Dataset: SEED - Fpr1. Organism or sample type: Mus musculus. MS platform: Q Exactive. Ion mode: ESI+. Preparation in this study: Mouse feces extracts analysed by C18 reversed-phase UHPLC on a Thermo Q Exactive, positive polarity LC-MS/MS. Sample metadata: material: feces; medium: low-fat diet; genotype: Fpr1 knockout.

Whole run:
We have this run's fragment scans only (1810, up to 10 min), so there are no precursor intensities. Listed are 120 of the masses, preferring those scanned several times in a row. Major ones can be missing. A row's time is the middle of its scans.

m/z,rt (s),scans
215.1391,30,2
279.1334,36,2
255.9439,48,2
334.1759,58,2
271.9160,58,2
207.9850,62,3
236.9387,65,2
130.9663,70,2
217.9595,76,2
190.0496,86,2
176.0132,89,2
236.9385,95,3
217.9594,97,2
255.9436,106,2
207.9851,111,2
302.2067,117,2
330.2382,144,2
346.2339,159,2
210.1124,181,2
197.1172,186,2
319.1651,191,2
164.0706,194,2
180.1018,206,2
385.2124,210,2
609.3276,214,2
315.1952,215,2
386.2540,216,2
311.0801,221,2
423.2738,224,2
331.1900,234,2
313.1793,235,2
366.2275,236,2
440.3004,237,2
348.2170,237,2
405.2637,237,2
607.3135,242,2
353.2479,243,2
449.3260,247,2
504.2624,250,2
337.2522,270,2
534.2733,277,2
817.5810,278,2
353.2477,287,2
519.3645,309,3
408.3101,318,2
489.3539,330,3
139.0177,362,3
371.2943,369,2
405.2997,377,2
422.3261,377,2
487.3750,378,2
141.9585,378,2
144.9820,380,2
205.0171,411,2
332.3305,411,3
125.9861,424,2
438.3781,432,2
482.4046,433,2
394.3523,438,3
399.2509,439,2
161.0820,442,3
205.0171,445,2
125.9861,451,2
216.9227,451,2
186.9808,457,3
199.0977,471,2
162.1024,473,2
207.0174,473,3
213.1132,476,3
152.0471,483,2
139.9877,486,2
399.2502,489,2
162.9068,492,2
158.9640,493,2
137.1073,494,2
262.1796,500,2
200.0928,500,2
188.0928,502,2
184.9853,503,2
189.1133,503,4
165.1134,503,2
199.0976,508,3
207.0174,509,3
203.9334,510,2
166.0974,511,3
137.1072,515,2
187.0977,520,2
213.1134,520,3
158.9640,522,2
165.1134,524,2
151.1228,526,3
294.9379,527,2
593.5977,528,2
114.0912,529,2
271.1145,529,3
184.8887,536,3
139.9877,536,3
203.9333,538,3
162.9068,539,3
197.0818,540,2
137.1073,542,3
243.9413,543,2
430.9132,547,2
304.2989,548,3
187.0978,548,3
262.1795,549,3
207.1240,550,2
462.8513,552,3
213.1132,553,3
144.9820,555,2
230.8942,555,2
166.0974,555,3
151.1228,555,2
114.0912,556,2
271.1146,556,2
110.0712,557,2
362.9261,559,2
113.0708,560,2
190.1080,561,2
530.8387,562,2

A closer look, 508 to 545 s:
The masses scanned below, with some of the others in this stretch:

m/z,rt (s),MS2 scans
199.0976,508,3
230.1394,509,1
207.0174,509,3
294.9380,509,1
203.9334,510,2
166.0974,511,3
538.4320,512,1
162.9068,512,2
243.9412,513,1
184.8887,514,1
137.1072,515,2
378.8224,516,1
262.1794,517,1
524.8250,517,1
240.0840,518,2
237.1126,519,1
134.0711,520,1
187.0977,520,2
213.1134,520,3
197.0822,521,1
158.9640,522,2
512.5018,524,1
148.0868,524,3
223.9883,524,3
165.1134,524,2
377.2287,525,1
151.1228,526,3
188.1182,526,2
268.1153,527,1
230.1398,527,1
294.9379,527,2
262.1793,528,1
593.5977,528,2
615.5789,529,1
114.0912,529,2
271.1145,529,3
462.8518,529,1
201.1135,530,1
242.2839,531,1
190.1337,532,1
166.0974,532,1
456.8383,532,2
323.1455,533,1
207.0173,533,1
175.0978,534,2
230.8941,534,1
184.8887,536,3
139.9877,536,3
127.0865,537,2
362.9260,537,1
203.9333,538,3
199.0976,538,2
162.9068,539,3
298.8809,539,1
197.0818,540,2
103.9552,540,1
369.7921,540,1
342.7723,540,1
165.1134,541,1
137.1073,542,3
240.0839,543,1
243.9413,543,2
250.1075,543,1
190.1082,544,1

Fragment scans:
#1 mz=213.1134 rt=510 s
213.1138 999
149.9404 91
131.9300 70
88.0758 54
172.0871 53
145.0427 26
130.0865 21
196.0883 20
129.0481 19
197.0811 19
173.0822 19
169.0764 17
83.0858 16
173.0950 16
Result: Likely inorganic or metal-containing ion. A better scan would help confirm this. (p = 0.78)

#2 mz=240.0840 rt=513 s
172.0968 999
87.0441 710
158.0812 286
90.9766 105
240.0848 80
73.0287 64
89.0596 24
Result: Likely formula C9H15NO5 ([M+Na]+, ion C9H15NNaO5+). Another ion of the same compound would help confirm this. (p = 0.74).
Fragment ions:
m/z 240.0848 C9H15NNaO5+ (precursor)
m/z 172.0968 C8H14NO3+ loss of CHNaO2
m/z 158.0812 C7H12NO3+ loss of C2H3NaO2
m/z 87.0441 C4H7O2+
m/z 73.0287 C3H5O2+

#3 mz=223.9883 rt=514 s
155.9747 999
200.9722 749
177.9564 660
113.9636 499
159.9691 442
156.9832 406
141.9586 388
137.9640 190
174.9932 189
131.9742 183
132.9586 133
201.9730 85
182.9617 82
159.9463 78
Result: Likely inorganic or metal-containing ion. (p = 0.80)

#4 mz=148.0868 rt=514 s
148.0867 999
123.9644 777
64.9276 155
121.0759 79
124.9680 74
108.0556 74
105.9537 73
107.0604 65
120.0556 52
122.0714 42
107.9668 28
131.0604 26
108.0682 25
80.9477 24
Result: Tentative composition C8H10N3+.

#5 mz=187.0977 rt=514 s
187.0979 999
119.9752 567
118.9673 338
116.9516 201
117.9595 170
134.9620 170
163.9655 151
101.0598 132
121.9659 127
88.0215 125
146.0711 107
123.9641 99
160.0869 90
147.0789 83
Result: Likely inorganic or metal-containing ion. A better scan would help confirm this. (p = 0.78)

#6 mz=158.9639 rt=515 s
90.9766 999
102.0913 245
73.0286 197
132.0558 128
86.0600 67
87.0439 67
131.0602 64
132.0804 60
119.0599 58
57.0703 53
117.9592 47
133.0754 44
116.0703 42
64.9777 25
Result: No confident match or formula.

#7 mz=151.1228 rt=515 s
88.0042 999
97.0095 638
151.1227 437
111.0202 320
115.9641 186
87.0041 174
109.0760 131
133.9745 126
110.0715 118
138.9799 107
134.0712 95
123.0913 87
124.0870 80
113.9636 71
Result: Tentative composition C9H15N2+. This spectrum alone may not be enough to confirm it. Much of the strong signal is not assigned to this ion.

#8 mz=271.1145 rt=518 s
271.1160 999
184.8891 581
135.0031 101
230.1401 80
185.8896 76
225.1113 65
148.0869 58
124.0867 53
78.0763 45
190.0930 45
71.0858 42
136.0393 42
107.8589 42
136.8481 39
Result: Low-mass fragments fit 124.0867 C6H10N3+, 71.0858 C5H11+.

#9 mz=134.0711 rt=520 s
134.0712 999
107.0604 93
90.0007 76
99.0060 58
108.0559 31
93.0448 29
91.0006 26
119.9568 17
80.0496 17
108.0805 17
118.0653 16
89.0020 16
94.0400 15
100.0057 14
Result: Tentative composition C7H8N3+.

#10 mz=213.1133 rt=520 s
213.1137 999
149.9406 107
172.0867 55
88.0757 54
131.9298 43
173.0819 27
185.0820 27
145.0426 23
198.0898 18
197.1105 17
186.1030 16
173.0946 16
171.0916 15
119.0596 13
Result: Neutral losses: HCN to 186.1030, C2H4 to 185.0820. Low-mass fragments fit 173.0819 C9H9N4+, 172.0867 C10H10N3+, 171.0916 C11H11N2+, 88.0757 C4H10NO+.

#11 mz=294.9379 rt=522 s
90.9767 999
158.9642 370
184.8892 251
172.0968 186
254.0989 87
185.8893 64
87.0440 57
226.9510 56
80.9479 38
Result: Likely salt cluster ion. (p = 0.80)

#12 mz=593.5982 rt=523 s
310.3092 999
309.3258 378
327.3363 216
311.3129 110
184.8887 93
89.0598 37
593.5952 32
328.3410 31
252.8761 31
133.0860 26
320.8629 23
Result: Ion formula C38H77N2O2+; adduct and structure open.

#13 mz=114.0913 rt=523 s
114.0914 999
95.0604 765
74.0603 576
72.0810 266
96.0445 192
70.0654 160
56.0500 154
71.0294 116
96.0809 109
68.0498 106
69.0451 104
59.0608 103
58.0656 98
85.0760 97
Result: Likely formula C6H11NO ([M+H]+, ion C6H12NO+). (p = 0.81).
Fragment ions:
m/z 114.0914 C6H12NO+ (precursor)
m/z 96.0809 C6H10N+ loss of H2O
m/z 74.0603 C3H8NO+ loss of C3H4
m/z 72.0810 C4H10N+ loss of C2H2O
m/z 70.0654 C4H8N+ loss of C2H4O
m/z 68.0498 C4H6N+ loss of C2H6O
m/z 58.0656 C3H8N+ loss of C3H4O
m/z 56.0500 C3H6N+ loss of C3H6O

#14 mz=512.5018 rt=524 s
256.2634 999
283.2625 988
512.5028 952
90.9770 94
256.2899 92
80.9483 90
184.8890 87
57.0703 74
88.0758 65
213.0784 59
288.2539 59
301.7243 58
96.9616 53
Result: Ion formula C32H66NO3+; adduct and structure open. (p = 0.99).
Fragment ions:
m/z 512.5028 C32H66NO3+ (precursor)
m/z 288.2539 C16H34NO3+
m/z 283.2625 C18H35O2+
m/z 256.2634 C16H34NO+
m/z 88.0758 C4H10NO+
m/z 57.0703 C4H9+

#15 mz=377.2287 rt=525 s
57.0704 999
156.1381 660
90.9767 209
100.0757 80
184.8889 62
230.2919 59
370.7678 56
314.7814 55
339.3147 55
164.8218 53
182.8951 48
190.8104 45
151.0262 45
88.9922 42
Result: Low-mass fragments fit 156.1381 C9H18NO+, 100.0757 C5H10NO+, 57.0704 C4H9+. Ranked ion formulas (unconfirmed): C17H33N2O7+, score 0.10.

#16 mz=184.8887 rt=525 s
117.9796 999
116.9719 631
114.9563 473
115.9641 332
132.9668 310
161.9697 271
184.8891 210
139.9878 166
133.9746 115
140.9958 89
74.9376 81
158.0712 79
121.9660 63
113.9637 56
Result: Likely inorganic or metal-containing ion. (p = 0.80)

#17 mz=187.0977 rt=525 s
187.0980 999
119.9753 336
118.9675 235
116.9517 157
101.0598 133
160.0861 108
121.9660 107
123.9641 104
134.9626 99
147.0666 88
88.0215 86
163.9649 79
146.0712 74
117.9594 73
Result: Likely inorganic or metal-containing ion. A better scan would help confirm this. (p = 0.78)

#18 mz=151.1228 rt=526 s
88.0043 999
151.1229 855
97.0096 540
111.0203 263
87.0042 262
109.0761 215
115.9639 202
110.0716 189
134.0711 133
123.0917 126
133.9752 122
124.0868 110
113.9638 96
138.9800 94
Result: Tentative composition C9H15N2+. This spectrum alone may not be enough to confirm it.

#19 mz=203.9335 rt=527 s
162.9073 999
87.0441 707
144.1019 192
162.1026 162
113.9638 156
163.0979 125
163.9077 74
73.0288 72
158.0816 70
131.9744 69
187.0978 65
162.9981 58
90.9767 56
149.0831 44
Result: No confident match or formula.

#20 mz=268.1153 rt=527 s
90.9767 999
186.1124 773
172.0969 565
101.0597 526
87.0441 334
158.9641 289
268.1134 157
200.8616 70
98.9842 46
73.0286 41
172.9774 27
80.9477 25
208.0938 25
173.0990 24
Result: Likely formula C11H19NO5 ([M+Na]+, ion C11H19NNaO5+). Another ion of the same compound would help confirm this. (p = 0.82).
Fragment ions:
m/z 268.1134 C11H19NNaO5+ (precursor)
m/z 186.1124 C9H16NO3+ loss of C2H3NaO2
m/z 172.0969 C8H14NO3+ loss of C3H5NaO2
m/z 101.0597 C5H9O2+
m/z 87.0441 C4H7O2+
m/z 73.0286 C3H5O2+

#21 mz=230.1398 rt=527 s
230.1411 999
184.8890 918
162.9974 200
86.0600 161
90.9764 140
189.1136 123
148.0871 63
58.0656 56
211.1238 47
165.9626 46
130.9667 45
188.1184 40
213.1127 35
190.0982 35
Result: Tentative composition C12H16N5+. This spectrum alone may not be enough to confirm it.

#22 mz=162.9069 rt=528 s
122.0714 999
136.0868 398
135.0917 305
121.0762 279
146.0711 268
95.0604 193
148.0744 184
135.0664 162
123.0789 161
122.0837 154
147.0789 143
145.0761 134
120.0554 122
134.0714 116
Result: Not annotated.

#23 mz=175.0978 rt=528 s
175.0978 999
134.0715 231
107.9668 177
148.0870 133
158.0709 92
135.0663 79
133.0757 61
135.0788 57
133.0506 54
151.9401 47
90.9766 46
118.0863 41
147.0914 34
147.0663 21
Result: Tentative composition C9H11N4+. (p = 0.53).
Fragment ions:
m/z 175.0978 C9H11N4+ (precursor)
m/z 158.0709 C9H8N3+ loss of NH3
m/z 148.0870 C8H10N3+ loss of HCN
m/z 147.0663 C7H7N4+ loss of C2H4
m/z 135.0788 C7H9N3+•
m/z 135.0663 C6H7N4+ loss of C3H4
m/z 134.0715 C7H8N3+ loss of C2H3N
m/z 133.0757 C8H9N2+ loss of CH2N2
m/z 133.0506 C6H5N4+ loss of C3H6

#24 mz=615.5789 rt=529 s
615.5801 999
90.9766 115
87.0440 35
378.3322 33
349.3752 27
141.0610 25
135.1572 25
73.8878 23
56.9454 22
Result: Ion formula C38H76N2NaO2+; adduct and structure open. Another ion of the same compound would help confirm this.

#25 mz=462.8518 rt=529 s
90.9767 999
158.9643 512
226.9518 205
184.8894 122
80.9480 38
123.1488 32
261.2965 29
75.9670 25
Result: Probably not a sample metabolite as such: salt cluster ion, C4H8O10Cl2Na6K+. (p = 0.87)

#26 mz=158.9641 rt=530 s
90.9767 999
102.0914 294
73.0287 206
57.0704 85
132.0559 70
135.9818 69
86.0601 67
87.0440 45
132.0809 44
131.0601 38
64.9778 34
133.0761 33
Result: Likely salt cluster ion. A better scan would help confirm this. (p = 0.78)

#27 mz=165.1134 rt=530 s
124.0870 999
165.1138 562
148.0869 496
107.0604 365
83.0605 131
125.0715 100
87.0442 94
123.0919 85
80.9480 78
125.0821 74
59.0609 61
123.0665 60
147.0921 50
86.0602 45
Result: Ion formula C8H13N4+; adduct and structure open. (p = 1.00).
Fragment ions:
m/z 165.1138 C8H13N4+ (precursor)
m/z 148.0869 C8H10N3+ loss of NH3
m/z 125.0821 C5H9N4+ loss of C3H4
m/z 124.0870 C6H10N3+ loss of C2H3N
m/z 123.0919 C7H11N2+ loss of CH2N2
m/z 123.0665 C5H7N4+ loss of C3H6
m/z 107.0604 C6H7N2+ loss of C2H6N2
m/z 83.0605 C4H7N2+ loss of C4H6N2
m/z 59.0609 C2H7N2+

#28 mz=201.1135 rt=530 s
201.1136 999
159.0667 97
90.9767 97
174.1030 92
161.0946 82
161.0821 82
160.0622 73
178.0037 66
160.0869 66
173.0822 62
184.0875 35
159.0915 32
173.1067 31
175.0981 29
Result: Tentative composition C11H13N4+. (p = 0.81).
Fragment ions:
m/z 201.1136 C11H13N4+ (precursor)
m/z 184.0875 C11H10N3+ loss of NH3
m/z 175.0981 C9H11N4+ loss of C2H2
m/z 174.1030 C10H12N3+ loss of HCN
m/z 173.0822 C9H9N4+ loss of C2H4
m/z 161.0946 C9H11N3+•
m/z 161.0821 C8H9N4+ loss of C3H4
m/z 160.0869 C9H10N3+ loss of C2H3N
m/z 159.0915 C10H11N2+ loss of CH2N2
m/z 159.0667 C8H7N4+ loss of C3H6

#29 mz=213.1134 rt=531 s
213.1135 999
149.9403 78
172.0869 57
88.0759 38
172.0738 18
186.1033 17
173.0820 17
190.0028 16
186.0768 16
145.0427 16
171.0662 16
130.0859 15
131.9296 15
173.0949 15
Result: Tentative composition C12H13N4+. A better scan would help confirm this.

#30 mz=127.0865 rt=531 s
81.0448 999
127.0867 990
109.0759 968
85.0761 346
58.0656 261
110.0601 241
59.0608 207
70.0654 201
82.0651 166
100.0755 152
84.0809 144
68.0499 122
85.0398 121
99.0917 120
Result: Ion formula C6H11N2O+; adduct and structure open. (p = 1.00).
Fragment ions:
m/z 127.0867 C6H11N2O+ (precursor)
m/z 110.0601 C6H8NO+ loss of NH3
m/z 109.0759 C6H9N2+ loss of H2O
m/z 100.0755 C5H10NO+ loss of HCN
m/z 99.0917 C5H11N2+ loss of CO
m/z 85.0761 C4H9N2+ loss of C2H2O
m/z 85.0398 C3H5N2O+ loss of C3H6
m/z 84.0809 C5H10N+ loss of HNCO
m/z 82.0651 C5H8N+ loss of CH3NO
m/z 81.0448 C4H5N2+ loss of C2H6O
m/z 70.0654 C4H8N+ loss of C2H3NO
m/z 68.0499 C4H6N+ loss of C2H5NO
m/z 59.0608 C2H7N2+ loss of C4H4O
m/z 58.0656 C3H8N+ loss of C3H3NO

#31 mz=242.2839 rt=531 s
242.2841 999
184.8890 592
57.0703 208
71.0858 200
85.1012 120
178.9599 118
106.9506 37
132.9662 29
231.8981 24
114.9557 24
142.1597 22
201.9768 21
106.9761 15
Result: Ion formula C16H36N+; adduct and structure open.

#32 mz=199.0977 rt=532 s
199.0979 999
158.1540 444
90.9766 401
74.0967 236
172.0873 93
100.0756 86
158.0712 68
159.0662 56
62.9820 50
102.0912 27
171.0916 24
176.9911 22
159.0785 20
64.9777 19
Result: Neutral losses: HCN to 172.0873. Low-mass fragments fit 171.0916 C11H11N2+, 159.0662 C8H7N4+, 158.0712 C9H8N3+.

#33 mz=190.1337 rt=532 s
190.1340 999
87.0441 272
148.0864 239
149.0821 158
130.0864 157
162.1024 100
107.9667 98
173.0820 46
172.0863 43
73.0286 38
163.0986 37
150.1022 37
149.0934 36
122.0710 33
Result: Tentative composition C11H16N3+. This spectrum alone may not be enough to confirm it.

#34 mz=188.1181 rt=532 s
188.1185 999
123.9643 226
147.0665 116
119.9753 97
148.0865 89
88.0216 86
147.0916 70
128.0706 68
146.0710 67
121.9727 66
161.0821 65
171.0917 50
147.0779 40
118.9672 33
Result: Tentative composition C11H14N3+. This spectrum alone may not be enough to confirm it.

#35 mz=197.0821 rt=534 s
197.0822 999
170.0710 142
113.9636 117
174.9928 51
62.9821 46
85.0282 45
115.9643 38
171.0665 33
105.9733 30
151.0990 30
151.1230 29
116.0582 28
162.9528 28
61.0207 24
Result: Neutral losses: HCN to 170.0710. Low-mass fragments fit 171.0665 C9H7N4+, 170.0710 C10H8N3+, 85.0282 C4H5O2+.

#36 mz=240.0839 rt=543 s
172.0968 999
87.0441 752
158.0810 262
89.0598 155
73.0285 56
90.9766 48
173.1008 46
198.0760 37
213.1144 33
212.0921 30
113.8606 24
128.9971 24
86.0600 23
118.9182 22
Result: Ion formula C9H15NNaO5+; adduct and structure open. Another ion of the same compound would help confirm this. (p = 0.91).
Fragment ions:
m/z 172.0968 C8H14NO3+ loss of CHNaO2
m/z 158.0810 C7H12NO3+ loss of C2H3NaO2
m/z 89.0598 C4H9O2+
m/z 87.0441 C4H7O2+
m/z 73.0285 C3H5O2+

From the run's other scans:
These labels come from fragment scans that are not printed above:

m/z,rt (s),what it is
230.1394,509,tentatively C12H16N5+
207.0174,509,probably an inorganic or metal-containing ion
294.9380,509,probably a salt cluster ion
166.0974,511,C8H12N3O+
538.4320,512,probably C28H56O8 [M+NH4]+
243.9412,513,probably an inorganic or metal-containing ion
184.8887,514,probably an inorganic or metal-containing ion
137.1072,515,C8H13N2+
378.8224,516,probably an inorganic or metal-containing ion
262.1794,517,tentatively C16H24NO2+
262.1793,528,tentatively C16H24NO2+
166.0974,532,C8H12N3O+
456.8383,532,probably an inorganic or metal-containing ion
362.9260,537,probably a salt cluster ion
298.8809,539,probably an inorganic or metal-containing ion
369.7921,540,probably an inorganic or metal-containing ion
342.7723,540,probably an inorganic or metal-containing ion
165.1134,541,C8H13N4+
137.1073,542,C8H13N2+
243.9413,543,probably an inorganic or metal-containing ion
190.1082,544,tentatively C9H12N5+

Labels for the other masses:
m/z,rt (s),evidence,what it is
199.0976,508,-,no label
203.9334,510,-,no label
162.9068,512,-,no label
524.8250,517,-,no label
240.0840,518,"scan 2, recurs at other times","probably C9H15NO5 [M+Na]+ (perhaps background, or a peak's tail)"
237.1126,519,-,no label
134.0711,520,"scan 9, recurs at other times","tentatively C7H8N3+ (perhaps background, or a peak's tail)"
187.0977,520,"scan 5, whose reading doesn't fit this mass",no label
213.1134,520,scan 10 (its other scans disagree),no label
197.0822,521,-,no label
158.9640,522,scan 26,probably a salt cluster ion
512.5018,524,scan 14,C32H66NO3+
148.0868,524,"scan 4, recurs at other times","tentatively C8H10N3+ (perhaps background, or a peak's tail)"
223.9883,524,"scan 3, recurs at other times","probably an inorganic or metal-containing ion (perhaps background, or a peak's tail)"
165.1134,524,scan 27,C8H13N4+
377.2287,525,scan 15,no label
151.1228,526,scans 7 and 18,tentatively C9H15N2+ (the spectrum may be mixed)
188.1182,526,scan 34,tentatively C11H14N3+
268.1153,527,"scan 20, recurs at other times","probably C11H19NO5 [M+Na]+ (perhaps background, or a peak's tail)"
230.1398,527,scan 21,tentatively C12H16N5+
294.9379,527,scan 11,probably a salt cluster ion
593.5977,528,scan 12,probably C38H77N2O2+
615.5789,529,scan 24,probably C38H76N2NaO2+
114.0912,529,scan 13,probably C6H11NO [M+H]+
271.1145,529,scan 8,no label
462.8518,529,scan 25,probably a salt cluster ion
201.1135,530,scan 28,tentatively C11H13N4+
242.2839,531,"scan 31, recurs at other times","probably C16H36N+ (perhaps background, or a peak's tail)"
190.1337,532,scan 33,tentatively C11H16N3+
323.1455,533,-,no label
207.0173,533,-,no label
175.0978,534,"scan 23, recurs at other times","tentatively C9H11N4+ (perhaps background, or a peak's tail)"
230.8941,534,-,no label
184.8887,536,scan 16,probably an inorganic or metal-containing ion
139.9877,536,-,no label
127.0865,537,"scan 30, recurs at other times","C6H11N2O+ (perhaps background, or a peak's tail)"
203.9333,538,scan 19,no label
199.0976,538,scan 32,no label
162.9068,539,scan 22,no label
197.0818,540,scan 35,no label
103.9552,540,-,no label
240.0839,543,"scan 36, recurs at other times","probably C9H15NNaO5+ (perhaps background, or a peak's tail)"
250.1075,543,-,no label